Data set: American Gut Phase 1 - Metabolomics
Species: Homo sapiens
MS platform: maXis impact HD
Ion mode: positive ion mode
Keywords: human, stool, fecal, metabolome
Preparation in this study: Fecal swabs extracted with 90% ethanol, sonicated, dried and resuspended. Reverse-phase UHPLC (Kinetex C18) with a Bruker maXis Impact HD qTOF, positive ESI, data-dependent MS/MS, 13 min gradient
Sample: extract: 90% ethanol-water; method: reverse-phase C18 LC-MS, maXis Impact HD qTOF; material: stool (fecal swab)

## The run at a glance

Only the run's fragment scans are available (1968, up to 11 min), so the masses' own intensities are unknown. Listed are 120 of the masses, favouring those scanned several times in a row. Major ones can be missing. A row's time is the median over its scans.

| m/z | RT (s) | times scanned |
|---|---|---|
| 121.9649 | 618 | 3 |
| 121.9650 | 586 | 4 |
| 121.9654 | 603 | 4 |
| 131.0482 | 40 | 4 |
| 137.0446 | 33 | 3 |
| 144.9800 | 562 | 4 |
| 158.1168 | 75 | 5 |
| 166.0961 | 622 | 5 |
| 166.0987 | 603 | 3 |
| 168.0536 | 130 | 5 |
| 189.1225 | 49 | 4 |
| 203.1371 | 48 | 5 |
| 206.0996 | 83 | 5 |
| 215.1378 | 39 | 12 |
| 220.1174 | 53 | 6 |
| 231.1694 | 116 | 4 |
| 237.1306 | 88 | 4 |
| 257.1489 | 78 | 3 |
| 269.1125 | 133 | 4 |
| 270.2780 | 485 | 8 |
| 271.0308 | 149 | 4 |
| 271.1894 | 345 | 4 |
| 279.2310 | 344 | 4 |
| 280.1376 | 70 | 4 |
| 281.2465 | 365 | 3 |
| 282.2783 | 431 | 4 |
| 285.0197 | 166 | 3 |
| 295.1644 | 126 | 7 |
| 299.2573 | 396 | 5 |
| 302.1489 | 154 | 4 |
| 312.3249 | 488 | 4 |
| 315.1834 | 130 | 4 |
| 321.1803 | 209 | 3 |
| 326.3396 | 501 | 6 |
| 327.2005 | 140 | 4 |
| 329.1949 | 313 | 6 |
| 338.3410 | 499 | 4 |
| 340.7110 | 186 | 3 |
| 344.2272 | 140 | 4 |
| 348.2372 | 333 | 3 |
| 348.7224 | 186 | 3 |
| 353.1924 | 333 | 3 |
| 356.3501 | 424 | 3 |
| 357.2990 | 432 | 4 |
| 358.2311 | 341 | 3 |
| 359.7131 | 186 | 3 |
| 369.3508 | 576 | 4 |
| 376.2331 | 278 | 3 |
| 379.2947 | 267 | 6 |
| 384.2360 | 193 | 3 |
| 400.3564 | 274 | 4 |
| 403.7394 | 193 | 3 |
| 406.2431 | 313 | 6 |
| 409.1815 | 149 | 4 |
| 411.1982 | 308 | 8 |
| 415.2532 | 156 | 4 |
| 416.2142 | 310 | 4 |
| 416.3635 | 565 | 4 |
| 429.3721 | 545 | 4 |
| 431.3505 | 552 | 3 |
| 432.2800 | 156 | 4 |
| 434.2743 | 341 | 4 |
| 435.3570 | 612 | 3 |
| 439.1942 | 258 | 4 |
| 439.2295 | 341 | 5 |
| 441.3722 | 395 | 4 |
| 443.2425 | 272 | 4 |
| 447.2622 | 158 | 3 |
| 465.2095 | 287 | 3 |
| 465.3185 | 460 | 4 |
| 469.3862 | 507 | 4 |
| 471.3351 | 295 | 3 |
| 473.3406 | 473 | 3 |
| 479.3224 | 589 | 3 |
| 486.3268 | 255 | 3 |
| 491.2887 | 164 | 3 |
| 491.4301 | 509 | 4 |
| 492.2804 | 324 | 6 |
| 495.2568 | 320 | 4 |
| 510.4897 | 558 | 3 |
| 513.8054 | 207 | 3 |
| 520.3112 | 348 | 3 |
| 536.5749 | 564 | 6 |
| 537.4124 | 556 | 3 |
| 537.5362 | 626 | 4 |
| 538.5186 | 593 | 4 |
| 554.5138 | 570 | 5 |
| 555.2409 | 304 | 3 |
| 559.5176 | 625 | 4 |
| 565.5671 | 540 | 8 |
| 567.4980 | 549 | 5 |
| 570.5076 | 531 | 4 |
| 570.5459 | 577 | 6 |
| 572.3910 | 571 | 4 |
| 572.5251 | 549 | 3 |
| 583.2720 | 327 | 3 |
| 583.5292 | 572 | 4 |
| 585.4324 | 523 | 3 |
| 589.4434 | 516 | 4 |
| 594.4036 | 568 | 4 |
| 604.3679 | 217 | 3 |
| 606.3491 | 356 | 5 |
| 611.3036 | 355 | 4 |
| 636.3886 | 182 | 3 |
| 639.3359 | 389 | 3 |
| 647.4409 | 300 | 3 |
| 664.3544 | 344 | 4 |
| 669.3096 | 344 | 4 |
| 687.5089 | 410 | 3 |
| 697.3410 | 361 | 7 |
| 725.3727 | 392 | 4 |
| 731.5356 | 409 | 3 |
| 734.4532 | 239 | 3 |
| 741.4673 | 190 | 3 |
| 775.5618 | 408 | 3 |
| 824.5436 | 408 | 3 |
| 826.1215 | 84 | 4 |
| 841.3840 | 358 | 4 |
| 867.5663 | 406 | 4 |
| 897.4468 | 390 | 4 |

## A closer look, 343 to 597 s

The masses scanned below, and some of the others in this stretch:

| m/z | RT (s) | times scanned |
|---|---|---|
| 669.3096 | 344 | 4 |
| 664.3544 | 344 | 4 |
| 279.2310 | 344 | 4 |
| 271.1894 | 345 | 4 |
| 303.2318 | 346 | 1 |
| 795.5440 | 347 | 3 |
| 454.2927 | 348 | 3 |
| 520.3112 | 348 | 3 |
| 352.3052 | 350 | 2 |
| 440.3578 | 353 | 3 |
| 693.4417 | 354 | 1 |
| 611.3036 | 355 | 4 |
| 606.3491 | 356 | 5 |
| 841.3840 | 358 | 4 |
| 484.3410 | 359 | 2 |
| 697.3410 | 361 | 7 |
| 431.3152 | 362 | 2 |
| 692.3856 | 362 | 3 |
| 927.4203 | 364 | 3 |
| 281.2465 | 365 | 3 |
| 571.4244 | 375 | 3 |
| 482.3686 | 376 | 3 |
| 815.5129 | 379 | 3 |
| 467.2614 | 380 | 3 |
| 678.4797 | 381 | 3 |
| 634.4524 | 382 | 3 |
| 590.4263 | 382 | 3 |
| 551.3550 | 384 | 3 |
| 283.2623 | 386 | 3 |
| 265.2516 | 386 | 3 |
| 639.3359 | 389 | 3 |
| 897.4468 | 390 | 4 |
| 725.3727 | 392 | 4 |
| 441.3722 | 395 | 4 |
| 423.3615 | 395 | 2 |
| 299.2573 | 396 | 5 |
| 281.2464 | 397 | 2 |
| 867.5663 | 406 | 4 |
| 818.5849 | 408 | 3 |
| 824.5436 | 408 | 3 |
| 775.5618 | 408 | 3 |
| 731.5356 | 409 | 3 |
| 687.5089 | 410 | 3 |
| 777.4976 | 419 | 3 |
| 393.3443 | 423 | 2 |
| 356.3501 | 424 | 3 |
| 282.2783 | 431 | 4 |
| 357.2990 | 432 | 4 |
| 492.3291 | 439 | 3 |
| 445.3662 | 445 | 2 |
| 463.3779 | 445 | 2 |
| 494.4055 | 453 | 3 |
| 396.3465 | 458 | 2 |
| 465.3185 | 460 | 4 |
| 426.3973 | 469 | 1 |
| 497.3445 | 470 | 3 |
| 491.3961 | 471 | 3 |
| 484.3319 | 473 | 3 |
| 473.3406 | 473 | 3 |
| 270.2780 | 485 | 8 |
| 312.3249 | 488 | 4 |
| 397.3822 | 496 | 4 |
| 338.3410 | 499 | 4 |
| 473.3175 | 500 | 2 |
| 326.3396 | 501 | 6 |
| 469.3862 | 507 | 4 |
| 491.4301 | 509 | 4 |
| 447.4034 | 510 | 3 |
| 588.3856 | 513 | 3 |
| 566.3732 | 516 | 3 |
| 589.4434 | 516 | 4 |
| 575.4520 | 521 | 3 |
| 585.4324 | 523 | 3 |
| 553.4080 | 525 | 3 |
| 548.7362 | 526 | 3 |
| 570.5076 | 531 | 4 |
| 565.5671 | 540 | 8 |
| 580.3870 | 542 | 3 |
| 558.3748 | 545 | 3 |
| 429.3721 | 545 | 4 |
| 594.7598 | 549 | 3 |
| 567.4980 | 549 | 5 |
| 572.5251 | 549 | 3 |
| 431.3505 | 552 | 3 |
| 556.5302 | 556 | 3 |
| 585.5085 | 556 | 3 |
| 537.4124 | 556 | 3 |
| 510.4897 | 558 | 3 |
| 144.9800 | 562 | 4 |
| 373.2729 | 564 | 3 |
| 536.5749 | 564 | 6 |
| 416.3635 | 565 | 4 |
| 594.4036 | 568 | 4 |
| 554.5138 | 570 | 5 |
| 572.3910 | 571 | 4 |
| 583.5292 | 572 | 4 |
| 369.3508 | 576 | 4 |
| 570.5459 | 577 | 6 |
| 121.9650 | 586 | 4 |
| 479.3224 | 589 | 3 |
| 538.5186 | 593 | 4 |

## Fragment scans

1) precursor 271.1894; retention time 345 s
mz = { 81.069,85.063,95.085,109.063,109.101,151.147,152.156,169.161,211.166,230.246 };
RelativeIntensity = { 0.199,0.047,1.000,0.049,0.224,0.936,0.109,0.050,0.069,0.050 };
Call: Likely formula C15H26O4 ([M+H]+, ion C15H27O4+).
Fragment ions: 151.147 C11H19+; 109.101 C8H13+; 109.063 C7H9O+; 95.085 C7H11+; 85.063 C5H9O+; 81.069 C6H9+
Candidates for C15H26O4 [M+H]+, with the chance of each: [(Z)-2-acetyloxyundec-5-enyl] acetate, CCCCCC=CCCC(COC(C)=O)OC(C)=O (0.08); CC(=O)OCCC1C(C)(C)CCCC1(C)OC(C)=O (0.04); CCCCCC=CCC(CCOC(C)=O)OC(C)=O (in silico) (0.03); none of these (0.85)

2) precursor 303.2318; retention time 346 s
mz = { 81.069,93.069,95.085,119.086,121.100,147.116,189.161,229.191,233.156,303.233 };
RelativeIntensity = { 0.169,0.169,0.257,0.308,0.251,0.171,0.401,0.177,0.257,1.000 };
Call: Composition C20H31O2+; not identified further.
Fragment ions: 303.233 C20H31O2+ precursor; 189.161 C14H21+; 147.116 C11H15+; 121.100 C9H13+; 119.086 C9H11+; 95.085 C7H11+; 93.069 C7H9+; 81.069 C6H9+

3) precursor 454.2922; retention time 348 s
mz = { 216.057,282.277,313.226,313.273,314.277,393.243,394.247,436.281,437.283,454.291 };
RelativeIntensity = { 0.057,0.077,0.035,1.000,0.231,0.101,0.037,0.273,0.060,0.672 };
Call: LPE 16:0, C21H44NO7P, [M+H]+; lysophosphatidylethanolamine by its class-specific fragments.
Fragment ions: 454.291 C21H45NO7P+ precursor; 436.281 C21H43NO6P+ (loss of H2O); 313.273 C19H37O3+; 282.277 C18H36NO+

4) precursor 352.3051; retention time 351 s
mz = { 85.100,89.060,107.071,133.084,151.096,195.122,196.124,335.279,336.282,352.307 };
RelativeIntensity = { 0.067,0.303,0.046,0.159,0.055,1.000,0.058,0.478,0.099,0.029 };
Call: Composition C18H42NO5+; not identified further. This ion alone may not settle the call.
Fragment ions: 352.307 C18H42NO5+ precursor; 335.279 C18H39O5+ (loss of NH3); 195.122 C8H19O5+; 151.096 C6H15O4+; 85.100 C6H13+

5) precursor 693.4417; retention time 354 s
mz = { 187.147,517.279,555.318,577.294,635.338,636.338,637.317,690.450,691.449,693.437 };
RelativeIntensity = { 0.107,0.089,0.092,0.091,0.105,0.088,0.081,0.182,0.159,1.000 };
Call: No confident formula. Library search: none.

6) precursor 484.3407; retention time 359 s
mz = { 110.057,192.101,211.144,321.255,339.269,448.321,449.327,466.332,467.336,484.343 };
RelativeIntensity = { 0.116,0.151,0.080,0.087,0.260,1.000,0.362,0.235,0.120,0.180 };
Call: Likely formula C30H45NO4 ([M+H]+, ion C30H46NO4+). Likely class: Steroids and steroid derivatives.
Fragment ions: 484.343 C30H46NO4+ precursor; 467.336 C30H45NO3+•; 466.332 C30H44NO3+ (loss of H2O); 448.321 C30H42NO2+ (loss of 2 H2O); 339.269 C24H35O+; 321.255 C24H33+; 192.101 C11H14NO2+
Candidates for C30H45NO4 [M+H]+, with the chance of each: CC(CCC(=O)Nc1ccccc1O)C1CCC2C3CCC4CC(O)CCC4(C)C3CC(O)C12C (in silico) (0.10); none of these (0.90)

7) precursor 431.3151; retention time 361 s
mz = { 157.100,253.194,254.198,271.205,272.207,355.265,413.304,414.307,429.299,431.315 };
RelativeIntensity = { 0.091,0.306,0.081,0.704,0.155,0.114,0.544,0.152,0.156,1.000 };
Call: Likely formula C27H42O4 ([M+H]+, ion C27H43O4+).
Fragment ions: 431.315 C27H43O4+ precursor; 413.304 C27H41O3+ (loss of H2O); 271.205 C19H27O+; 253.194 C19H25+; 157.100 C12H13+

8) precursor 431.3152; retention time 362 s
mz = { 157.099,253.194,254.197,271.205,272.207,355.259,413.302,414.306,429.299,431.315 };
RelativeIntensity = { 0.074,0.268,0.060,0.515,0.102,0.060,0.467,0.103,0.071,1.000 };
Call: Likely formula C27H42O4 ([M+H]+, ion C27H43O4+).
Fragment ions: 431.315 C27H43O4+ precursor; 413.302 C27H41O3+ (loss of H2O); 355.259 C24H35O2+ (loss of C3H8O2); 271.205 C19H27O+; 253.194 C19H25+

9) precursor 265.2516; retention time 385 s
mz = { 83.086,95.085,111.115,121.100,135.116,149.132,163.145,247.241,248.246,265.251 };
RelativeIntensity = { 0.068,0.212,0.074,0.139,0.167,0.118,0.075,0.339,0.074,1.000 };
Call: Composition C18H33O+; not identified further.
Fragment ions: 265.251 C18H33O+ precursor; 247.241 C18H31+ (loss of H2O); 149.132 C11H17+; 135.116 C10H15+; 121.100 C9H13+; 111.115 C8H15+; 95.085 C7H11+; 83.086 C6H11+

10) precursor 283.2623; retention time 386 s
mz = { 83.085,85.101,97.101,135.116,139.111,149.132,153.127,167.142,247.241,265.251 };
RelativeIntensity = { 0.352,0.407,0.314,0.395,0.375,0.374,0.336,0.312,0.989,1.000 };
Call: Composition C18H35O2+; not identified further.
Fragment ions: 265.251 C18H33O+ (loss of H2O); 247.241 C18H31+ (loss of 2 H2O); 167.142 C11H19O+; 153.127 C10H17O+; 149.132 C11H17+; 139.111 C9H15O+; 135.116 C10H15+; 97.101 C7H13+; 85.101 C6H13+; 83.085 C6H11+

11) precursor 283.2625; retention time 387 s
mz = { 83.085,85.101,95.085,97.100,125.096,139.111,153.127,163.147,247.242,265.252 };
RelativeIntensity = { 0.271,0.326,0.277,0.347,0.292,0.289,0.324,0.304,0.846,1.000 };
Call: Composition C18H35O2+; not identified further.
Fragment ions: 265.252 C18H33O+ (loss of H2O); 247.242 C18H31+ (loss of 2 H2O); 153.127 C10H17O+; 139.111 C9H15O+; 125.096 C8H13O+; 97.100 C7H13+; 95.085 C7H11+; 85.101 C6H13+; 83.085 C6H11+

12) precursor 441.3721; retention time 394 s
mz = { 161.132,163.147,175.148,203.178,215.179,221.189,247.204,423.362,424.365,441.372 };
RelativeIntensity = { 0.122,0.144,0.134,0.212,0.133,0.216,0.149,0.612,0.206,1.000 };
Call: Composition C30H49O2+; not identified further.
Fragment ions: 441.372 C30H49O2+ precursor; 423.362 C30H47O+ (loss of H2O); 247.204 C17H27O+; 221.189 C15H25O+; 215.179 C16H23+; 203.178 C15H23+; 175.148 C13H19+; 163.147 C12H19+; 161.132 C12H17+

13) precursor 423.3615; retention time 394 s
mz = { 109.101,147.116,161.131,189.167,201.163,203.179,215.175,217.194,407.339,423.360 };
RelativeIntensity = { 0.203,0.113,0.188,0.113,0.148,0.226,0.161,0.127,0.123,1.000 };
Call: Composition C30H47O+; not identified further.
Fragment ions: 423.360 C30H47O+ precursor; 217.194 C16H25+; 203.179 C15H23+; 201.163 C15H21+; 161.131 C12H17+; 147.116 C11H15+; 109.101 C8H13+

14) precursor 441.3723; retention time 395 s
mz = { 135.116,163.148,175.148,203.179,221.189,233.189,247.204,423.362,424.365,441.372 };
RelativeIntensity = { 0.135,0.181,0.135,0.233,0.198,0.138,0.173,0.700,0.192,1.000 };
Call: Composition C30H49O2+; not identified further.
Fragment ions: 441.372 C30H49O2+ precursor; 423.362 C30H47O+ (loss of H2O); 247.204 C17H27O+; 233.189 C16H25O+; 221.189 C15H25O+; 203.179 C15H23+; 175.148 C13H19+; 163.148 C12H19+; 135.116 C10H15+

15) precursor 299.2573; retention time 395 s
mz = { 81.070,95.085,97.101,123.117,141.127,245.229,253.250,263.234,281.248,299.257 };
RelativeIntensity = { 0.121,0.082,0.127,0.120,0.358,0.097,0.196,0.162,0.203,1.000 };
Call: Composition C18H35O3+; not identified further. Likely class: Fatty Acyls.
Fragment ions: 299.257 C18H35O3+ precursor; 281.248 C18H33O2+ (loss of H2O); 263.234 C18H31O+ (loss of 2 H2O); 253.250 C17H33O+ (loss of CH2O2); 141.127 C9H17O+; 123.117 C9H15+; 97.101 C7H13+; 95.085 C7H11+; 81.070 C6H9+

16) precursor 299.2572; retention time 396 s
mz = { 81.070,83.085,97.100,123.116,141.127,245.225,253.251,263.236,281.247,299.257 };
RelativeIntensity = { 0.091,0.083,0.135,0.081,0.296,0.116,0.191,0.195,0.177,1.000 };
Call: Composition C18H35O3+; not identified further.
Fragment ions: 299.257 C18H35O3+ precursor; 281.247 C18H33O2+ (loss of H2O); 263.236 C18H31O+ (loss of 2 H2O); 253.251 C17H33O+ (loss of CH2O2); 245.225 C18H29+ (loss of 3 H2O); 141.127 C9H17O+; 123.116 C9H15+; 97.100 C7H13+; 83.085 C6H11+; 81.070 C6H9+

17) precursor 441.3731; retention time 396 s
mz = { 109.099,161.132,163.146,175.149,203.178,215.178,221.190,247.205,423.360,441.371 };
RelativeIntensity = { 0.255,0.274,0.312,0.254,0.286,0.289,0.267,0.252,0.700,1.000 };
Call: Composition C30H49O2+; not identified further.
Fragment ions: 441.371 C30H49O2+ precursor; 423.360 C30H47O+ (loss of H2O); 247.205 C17H27O+; 221.190 C15H25O+; 215.178 C16H23+; 203.178 C15H23+; 163.146 C12H19+; 161.132 C12H17+

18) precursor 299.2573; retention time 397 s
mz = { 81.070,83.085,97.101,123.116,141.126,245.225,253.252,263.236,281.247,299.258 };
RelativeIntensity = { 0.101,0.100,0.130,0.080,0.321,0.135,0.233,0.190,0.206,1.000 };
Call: Composition C18H35O3+; not identified further.
Fragment ions: 299.258 C18H35O3+ precursor; 281.247 C18H33O2+ (loss of H2O); 263.236 C18H31O+ (loss of 2 H2O); 253.252 C17H33O+ (loss of CH2O2); 245.225 C18H29+ (loss of 3 H2O); 141.126 C9H17O+; 123.116 C9H15+; 97.101 C7H13+; 83.085 C6H11+; 81.070 C6H9+

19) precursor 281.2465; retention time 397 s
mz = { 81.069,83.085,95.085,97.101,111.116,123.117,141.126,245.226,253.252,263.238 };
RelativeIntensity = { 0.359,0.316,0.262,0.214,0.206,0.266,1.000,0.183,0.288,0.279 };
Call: Composition C18H33O2+; not identified further.
Fragment ions: 253.252 C17H33O+ (loss of CO); 245.226 C18H29+ (loss of 2 H2O); 141.126 C9H17O+; 123.117 C9H15+; 111.116 C8H15+; 97.101 C7H13+; 95.085 C7H11+; 83.085 C6H11+; 81.069 C6H9+

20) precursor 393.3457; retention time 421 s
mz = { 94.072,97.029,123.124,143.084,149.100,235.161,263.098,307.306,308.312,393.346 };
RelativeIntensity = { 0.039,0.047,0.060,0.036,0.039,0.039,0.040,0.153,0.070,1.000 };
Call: No confident formula. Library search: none.

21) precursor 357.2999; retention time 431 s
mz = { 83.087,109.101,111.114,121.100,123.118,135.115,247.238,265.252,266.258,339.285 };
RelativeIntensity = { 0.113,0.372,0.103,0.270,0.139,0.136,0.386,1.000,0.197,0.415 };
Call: Likely formula C21H40O4 ([M+H]+, ion C21H41O4+). Likely class: Glycerolipids.
Fragment ions: 339.285 C21H39O3+ (loss of H2O); 265.252 C18H33O+ (loss of C3H8O3); 135.115 C10H15+; 121.100 C9H13+; 109.101 C8H13+

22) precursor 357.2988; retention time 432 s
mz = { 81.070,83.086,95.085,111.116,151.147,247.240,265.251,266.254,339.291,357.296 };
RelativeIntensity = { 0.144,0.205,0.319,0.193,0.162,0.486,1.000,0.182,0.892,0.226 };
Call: Likely formula C21H40O4 ([M+H]+, ion C21H41O4+).
Fragment ions: 357.296 C21H41O4+ precursor; 265.251 C18H33O+ (loss of C3H8O3); 247.240 C18H31+; 151.147 C11H19+; 111.116 C8H15+; 95.085 C7H11+; 83.086 C6H11+; 81.070 C6H9+

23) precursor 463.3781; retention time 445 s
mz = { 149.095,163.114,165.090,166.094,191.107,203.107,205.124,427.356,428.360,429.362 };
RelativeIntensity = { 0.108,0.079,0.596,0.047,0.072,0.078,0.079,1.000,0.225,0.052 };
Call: [M+H]+ of C29H50O4; a weak lead is Cc1c(C)c2c(c(C)c1O)CCC(C)(CCCC(C)CCCC(C)(O)CCCC(C)(C)O)O2 or something close to it.
Fragment ions: 427.356 C29H47O2+ (loss of 2 H2O); 191.107 C12H15O2+; 165.090 C10H13O2+; 149.095 C10H13O+
Candidates for C29H50O4 [M+H]+, with the chance of each: Cc1c(C)c2c(c(C)c1O)CCC(C)(CCCC(C)CCCC(C)(O)CCCC(C)(C)O)O2 (0.37); CC1=C(C)C(=O)C(CCC(C)(O)CCCC(C)CCCC(C)CCCC(C)(C)O)=C(C)C1=O (0.10); Cc1c(C)c2c(c(C)c1O)CCC(C)(CCCC(C)CC(O)CC(C)CCCC(C)(C)O)O2 (0.09); Cc1c(C)c2c(c(C)c1O)CC(O)C(C)(CCCC(C)CCCC(C)CCCC(C)CO)O2 (in silico) (0.04); none of these (0.40)

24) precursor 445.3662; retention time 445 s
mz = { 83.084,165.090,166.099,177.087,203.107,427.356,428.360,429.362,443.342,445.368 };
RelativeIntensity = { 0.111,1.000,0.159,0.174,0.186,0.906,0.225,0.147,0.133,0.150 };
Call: Elutes with scan 23, and the two masses fit one molecule, C29H50O4, as [M+H]+ there and [M+H-H2O]+ here. That would make the ion C29H49O3+.
Fragment ions: 445.368 C29H49O3+ precursor; 427.356 C29H47O2+ (loss of H2O); 203.107 C13H15O2+; 166.099 C10H14O2+•; 165.090 C10H13O2+; 83.084 C6H11+

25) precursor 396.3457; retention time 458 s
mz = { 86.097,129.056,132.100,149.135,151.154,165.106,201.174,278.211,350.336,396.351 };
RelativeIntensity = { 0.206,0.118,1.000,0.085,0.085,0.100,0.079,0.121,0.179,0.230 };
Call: Likely formula C24H45NO3 ([M+H]+, ion C24H46NO3+).
Fragment ions: 132.100 C6H14NO2+

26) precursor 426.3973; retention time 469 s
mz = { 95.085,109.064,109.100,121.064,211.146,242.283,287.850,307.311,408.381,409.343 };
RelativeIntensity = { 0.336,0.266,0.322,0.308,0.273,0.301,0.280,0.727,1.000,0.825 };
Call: By mass alone: 109.100 C8H13+, 95.085 C7H11+. No confident formula. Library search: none.

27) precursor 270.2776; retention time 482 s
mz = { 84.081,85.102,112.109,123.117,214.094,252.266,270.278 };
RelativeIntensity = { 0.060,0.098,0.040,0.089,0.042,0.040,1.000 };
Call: Composition C17H36NO+; not identified further.
Fragment ions: 270.278 C17H36NO+ precursor; 252.266 C17H34N+ (loss of H2O); 123.117 C9H15+; 85.102 C6H13+; 84.081 C5H10N+

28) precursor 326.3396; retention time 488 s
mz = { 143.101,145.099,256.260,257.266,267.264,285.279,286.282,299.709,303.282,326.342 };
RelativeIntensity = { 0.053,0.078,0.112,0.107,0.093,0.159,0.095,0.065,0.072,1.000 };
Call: Ion formula probably C21H44NO+. This scan alone may not settle the call.

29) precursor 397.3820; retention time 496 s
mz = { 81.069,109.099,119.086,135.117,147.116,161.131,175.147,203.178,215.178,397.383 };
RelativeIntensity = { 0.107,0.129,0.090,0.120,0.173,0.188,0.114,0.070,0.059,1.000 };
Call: Composition C29H49+; not identified further. Likely class: Steroids and steroid derivatives.
Fragment ions: 397.383 C29H49+ precursor; 215.178 C16H23+; 203.178 C15H23+; 175.147 C13H19+; 161.131 C12H17+; 147.116 C11H15+; 135.117 C10H15+; 119.086 C9H11+; 81.069 C6H9+
Candidates for C29H52O2 [M+H-2H2O]+, with the chance of each: CCC(CCC(C)C1CCC2C3CCC4CC(O)CCC4(C)C3CC(O)C12C)C(C)C (0.06); Stigmastane-3,6-diol, CCC(CCC(C)C1CCC2C3CC(O)C4CC(O)CCC4(C)C3CCC12C)C(C)C (0.05); none of these (0.89)

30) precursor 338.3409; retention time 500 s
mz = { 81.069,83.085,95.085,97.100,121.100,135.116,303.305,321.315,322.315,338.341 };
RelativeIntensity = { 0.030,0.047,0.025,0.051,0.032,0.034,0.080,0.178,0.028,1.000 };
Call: [M+H]+ of FA 22:1 amide, C22H43NO; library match, given at the level the spectrum supports.
Fragment ions: 338.341 C22H44NO+ precursor; 321.315 C22H41O+ (loss of NH3); 303.305 C22H39+ (loss of H2O + NH3); 135.116 C10H15+; 121.100 C9H13+; 97.100 C7H13+; 95.085 C7H11+; 83.085 C6H11+; 81.069 C6H9+

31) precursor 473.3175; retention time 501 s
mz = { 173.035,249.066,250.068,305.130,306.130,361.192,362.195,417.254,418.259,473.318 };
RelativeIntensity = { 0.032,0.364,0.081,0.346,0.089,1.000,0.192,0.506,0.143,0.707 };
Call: Likely formula C29H45O3P ([M+H]+, ion C29H46O3P+). Likely class: Benzene and substituted derivatives.
Fragment ions: 473.318 C29H46O3P+ precursor; 417.254 C25H38O3P+ (loss of C4H8); 361.192 C21H30O3P+; 305.130 C17H22O3P+; 249.066 C13H14O3P+
Candidates for C29H45O3P [M+H]+, with the chance of each: CC(C)(C)c1ccc(OP(C)(=O)Oc2ccc(C(C)(C)C)cc2C(C)(C)C)c(C(C)(C)C)c1 (0.25); bis(2,4-ditert-butylphenyl) methyl phosphite, COP(Oc1ccc(C(C)(C)C)cc1C(C)(C)C)Oc1ccc(C(C)(C)C)cc1C(C)(C)C (0.14); Cc1cc(C(C)(C)C)c(OP(O)Oc2ccc(C(C)(C)C)cc2C(C)(C)C)c(C(C)(C)C)c1 (0.11); none of these (0.50)

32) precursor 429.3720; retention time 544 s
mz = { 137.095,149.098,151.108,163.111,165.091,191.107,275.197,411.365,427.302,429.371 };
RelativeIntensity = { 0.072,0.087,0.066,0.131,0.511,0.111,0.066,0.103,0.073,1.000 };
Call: Composition C29H49O2+; not identified further.
Fragment ions: 429.371 C29H49O2+ precursor; 165.091 C10H13O2+; 163.111 C11H15O+; 137.095 C9H13O+

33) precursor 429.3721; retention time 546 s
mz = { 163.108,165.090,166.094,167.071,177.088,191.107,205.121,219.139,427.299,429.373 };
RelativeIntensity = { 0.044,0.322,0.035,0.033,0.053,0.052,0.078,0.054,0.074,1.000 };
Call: Composition C29H49O2+; not identified further.
Fragment ions: 429.373 C29H49O2+ precursor; 205.121 C13H17O2+; 191.107 C12H15O2+; 165.090 C10H13O2+

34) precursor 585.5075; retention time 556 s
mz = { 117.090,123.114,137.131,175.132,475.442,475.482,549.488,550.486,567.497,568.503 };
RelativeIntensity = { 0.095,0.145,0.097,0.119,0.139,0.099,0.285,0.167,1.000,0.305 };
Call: Ion formula probably C35H69O6+.
Fragment ions: 567.497 C35H67O5+ (loss of H2O); 549.488 C35H65O4+ (loss of 2 H2O); 475.482 C33H63O+; 175.132 C9H19O3+; 137.131 C10H17+; 117.090 C6H13O2+

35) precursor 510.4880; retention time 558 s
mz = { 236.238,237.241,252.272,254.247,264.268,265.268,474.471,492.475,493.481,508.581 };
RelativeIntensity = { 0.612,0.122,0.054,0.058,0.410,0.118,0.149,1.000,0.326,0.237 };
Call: Likely formula C32H63NO3 ([M+H]+, ion C32H64NO3+). Likely class: Sphingolipids. This scan alone may not settle the call.
Fragment ions: 492.475 C32H62NO2+ (loss of H2O); 264.268 C18H34N+; 254.247 C16H32NO+; 236.238 C16H30N+

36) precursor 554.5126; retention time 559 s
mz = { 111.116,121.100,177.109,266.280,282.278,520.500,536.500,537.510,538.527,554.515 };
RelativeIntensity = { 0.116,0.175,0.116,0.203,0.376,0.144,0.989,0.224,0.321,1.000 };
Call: Probably Cer 34:1;O3, C34H67NO4, as [M+H]+.
Fragment ions: 554.515 C34H68NO4+ precursor; 536.500 C34H66NO3+ (loss of H2O); 282.278 C18H36NO+; 121.100 C9H13+; 111.116 C8H15+

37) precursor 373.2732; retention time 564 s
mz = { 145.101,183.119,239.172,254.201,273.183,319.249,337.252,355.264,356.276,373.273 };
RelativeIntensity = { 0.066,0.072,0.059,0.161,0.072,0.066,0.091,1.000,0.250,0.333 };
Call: Composition C24H37O3+; not identified further.
Fragment ions: 373.273 C24H37O3+ precursor; 355.264 C24H35O2+ (loss of H2O); 337.252 C24H33O+ (loss of 2 H2O); 273.183 C18H25O2+; 254.201 C19H26+•; 145.101 C11H13+

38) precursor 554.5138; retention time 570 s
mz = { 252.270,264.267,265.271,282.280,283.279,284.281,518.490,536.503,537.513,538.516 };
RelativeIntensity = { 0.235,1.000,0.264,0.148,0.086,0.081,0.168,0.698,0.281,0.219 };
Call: Likely formula C34H67NO4 ([M+H]+, ion C34H68NO4+). Likely class: Organooxygen compounds.
Fragment ions: 536.503 C34H66NO3+ (loss of H2O); 518.490 C34H64NO2+ (loss of 2 H2O); 264.267 C18H34N+

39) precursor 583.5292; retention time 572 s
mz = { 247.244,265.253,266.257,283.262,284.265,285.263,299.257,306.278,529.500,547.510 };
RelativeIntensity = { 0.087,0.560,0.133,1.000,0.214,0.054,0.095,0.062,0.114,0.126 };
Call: Likely formula C36H70O5 ([M+H]+, ion C36H71O5+).
Fragment ions: 547.510 C36H67O3+ (loss of 2 H2O); 299.257 C18H35O3+; 283.262 C18H35O2+; 265.253 C18H33O+
Candidates for C36H70O5 [M+H]+, with the chance of each: 12-(12-hydroxyoctadecanoyloxy)octadecanoic acid, CCCCCCC(O)CCCCCCCCCCC(=O)OC(CCCCCC)CCCCCCCCCCC(=O)O (0.13); 12-(7-hydroxyoctadecanoyloxy)octadecanoic acid, CCCCCCCCCCCC(O)CCCCCC(=O)OC(CCCCCC)CCCCCCCCCCC(=O)O (0.06); none of these (0.81)

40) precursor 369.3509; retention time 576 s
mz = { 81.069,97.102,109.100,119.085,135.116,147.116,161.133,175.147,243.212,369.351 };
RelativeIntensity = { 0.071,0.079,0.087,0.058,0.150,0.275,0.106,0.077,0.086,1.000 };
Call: Composition C27H45+; not identified further. Possibly formed in the source.
Fragment ions: 369.351 C27H45+ precursor; 175.147 C13H19+; 147.116 C11H15+; 135.116 C10H15+; 119.085 C9H11+; 109.100 C8H13+; 97.102 C7H13+; 81.069 C6H9+

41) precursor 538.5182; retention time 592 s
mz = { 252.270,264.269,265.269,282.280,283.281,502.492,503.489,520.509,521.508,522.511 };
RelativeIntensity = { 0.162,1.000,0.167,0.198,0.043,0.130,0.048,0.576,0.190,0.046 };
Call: Fragments are those of a ceramide. Mass fits Cer 18:1;O2/16:0, C34H67NO3, as [M+H]+. Double-bond positions are not determined.
Fragment ions: 520.509 C34H66NO2+ (loss of H2O); 282.280 C18H36NO+; 264.269 C18H34N+

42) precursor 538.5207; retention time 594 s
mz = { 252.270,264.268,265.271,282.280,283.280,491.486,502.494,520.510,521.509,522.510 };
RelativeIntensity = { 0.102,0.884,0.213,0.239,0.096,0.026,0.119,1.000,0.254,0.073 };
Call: [M+H]+ of Cer 18:1;O2/16:0, C34H67NO3 (rule-based lipid annotation). Double-bond positions are not determined.
Fragment ions: 502.494 C34H64NO+ (loss of 2 H2O); 264.268 C18H34N+

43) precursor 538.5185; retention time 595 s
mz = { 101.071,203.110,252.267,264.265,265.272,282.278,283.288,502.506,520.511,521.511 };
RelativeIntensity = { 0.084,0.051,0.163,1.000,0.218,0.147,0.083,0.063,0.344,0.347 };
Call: Level 3: Cer 18:1;O2/16:0 | C34H67NO3 | [M+H]+.
Fragment ions: 282.278 C18H36NO+; 252.267 C17H34N+

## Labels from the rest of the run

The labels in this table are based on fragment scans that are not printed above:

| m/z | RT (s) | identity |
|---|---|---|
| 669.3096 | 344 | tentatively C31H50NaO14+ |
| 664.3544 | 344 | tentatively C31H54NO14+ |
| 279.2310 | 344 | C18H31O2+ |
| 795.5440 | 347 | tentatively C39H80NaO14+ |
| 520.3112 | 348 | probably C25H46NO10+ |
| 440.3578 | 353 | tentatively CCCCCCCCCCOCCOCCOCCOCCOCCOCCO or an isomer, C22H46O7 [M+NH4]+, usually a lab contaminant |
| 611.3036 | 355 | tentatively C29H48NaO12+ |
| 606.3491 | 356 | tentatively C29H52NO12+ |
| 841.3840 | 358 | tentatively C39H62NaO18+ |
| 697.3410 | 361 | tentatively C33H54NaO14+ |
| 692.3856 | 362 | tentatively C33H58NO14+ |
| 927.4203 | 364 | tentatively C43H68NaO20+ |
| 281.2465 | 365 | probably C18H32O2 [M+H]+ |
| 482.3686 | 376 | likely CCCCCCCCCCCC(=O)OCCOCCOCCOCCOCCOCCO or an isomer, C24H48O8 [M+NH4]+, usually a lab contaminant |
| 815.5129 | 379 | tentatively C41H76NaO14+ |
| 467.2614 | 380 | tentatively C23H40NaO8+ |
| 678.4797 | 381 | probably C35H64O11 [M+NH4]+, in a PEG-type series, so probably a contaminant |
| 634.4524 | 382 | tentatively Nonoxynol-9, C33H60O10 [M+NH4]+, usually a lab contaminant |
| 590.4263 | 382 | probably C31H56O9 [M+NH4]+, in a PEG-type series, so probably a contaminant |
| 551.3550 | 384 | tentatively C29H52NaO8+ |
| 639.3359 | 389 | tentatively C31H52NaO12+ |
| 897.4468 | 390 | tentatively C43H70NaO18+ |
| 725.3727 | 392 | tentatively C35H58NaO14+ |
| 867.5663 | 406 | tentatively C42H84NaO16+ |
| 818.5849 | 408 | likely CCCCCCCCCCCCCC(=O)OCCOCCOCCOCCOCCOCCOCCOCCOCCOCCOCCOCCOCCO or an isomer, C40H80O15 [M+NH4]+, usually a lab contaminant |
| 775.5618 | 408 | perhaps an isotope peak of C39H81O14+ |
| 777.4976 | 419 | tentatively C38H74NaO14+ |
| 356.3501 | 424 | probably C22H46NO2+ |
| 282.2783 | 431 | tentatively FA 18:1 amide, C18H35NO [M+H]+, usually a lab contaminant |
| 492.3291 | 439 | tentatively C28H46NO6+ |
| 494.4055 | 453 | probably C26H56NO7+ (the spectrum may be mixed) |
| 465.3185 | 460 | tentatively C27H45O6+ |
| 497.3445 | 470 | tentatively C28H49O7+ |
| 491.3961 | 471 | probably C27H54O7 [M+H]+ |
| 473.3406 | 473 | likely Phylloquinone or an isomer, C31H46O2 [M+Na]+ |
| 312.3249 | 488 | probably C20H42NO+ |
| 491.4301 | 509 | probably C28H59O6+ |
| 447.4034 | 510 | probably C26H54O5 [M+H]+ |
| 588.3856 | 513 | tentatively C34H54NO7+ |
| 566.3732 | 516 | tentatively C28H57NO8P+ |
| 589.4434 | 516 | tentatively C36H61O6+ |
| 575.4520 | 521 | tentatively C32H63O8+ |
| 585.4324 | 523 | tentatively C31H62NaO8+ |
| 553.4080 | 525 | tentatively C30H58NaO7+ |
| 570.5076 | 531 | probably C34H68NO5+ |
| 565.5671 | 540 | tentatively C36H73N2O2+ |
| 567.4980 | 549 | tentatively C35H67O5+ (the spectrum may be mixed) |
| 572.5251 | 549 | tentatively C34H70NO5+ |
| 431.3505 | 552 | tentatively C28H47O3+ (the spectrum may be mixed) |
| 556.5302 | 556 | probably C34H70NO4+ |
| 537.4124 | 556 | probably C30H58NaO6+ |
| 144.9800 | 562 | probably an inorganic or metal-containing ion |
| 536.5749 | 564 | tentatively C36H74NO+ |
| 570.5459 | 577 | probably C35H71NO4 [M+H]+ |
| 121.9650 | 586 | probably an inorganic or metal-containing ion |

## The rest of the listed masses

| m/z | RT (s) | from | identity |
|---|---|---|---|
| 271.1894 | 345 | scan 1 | probably C15H26O4 [M+H]+ |
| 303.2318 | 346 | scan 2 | C20H31O2+ |
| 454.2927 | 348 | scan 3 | LPE 16:0, C21H44NO7P [M+H]+ |
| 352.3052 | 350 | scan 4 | probably C18H42NO5+, in a PEG-type series, so probably a contaminant |
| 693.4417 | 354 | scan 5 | unlabelled |
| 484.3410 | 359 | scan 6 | probably C30H45NO4 [M+H]+ |
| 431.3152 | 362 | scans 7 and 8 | probably C27H42O4 [M+H]+ |
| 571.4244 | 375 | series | likely a PEG-type polymer or detergent, one of a series with steps of C2H4O |
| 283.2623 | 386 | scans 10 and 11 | C18H35O2+ |
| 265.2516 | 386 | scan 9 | C18H33O+ |
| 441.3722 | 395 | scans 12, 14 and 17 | C30H49O2+ |
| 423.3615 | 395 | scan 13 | C30H47O+ |
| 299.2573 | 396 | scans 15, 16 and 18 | C18H35O3+ |
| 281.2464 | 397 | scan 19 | C18H33O2+ |
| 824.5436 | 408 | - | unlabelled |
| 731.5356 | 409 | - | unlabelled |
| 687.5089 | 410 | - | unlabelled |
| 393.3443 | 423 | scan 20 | unlabelled |
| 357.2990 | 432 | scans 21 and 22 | probably C21H40O4 [M+H]+ |
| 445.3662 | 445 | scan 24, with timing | probably [M+H-H2O]+ of the molecule that gives 463.3779 (C29H50O4) |
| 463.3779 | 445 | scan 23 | tentatively Cc1c(C)c2c(c(C)c1O)CCC(C)(CCCC(C)CCCC(C)(O)CCCC(C)(C)O)O2 or an isomer, C29H50O4 [M+H]+ |
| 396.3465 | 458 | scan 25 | probably C24H45NO3 [M+H]+ |
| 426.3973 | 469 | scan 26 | unlabelled |
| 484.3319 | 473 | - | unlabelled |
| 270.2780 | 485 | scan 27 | C17H36NO+ |
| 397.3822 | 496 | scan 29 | C29H49+ |
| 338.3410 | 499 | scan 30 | putatively FA 22:1 amide, C22H43NO [M+H]+, usually a lab contaminant |
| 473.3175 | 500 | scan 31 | probably C29H45O3P [M+H]+ |
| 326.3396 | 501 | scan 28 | tentatively C21H44NO+ |
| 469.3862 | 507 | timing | probably [M+Na]+ of the molecule that gives 447.4034 (C26H54O5) |
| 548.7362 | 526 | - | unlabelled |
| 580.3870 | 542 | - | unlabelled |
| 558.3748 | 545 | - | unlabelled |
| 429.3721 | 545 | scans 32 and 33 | C29H49O2+ |
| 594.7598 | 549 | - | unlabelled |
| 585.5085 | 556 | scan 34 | tentatively C35H69O6+ |
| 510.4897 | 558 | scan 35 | probably C32H63NO3 [M+H]+ |
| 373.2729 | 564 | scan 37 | C24H37O3+ |
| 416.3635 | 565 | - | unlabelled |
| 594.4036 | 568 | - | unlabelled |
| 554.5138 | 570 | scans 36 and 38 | likely Cer 34:1;O3, C34H67NO4 [M+H]+ |
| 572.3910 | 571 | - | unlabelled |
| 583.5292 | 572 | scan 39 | probably C36H70O5 [M+H]+ |
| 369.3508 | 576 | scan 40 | C27H45+ |
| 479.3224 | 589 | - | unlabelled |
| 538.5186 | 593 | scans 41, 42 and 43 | Cer 18:1;O2/16:0, C34H67NO3 [M+H]+ |

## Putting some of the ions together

- At 445 s, 2 masses probably come from one molecule, tentatively Cc1c(C)c2c(c(C)c1O)CCC(C)(CCCC(C)CCCC(C)(O)CCCC(C)(C)O)O2 or an isomer (C29H50O4): 463.3779 [M+H]+ and 445.3662 [M+H-H2O]+.
- At 510 s, 2 masses probably come from one molecule, C26H54O5: 447.4034 [M+H]+ and 469.3862 [M+Na]+.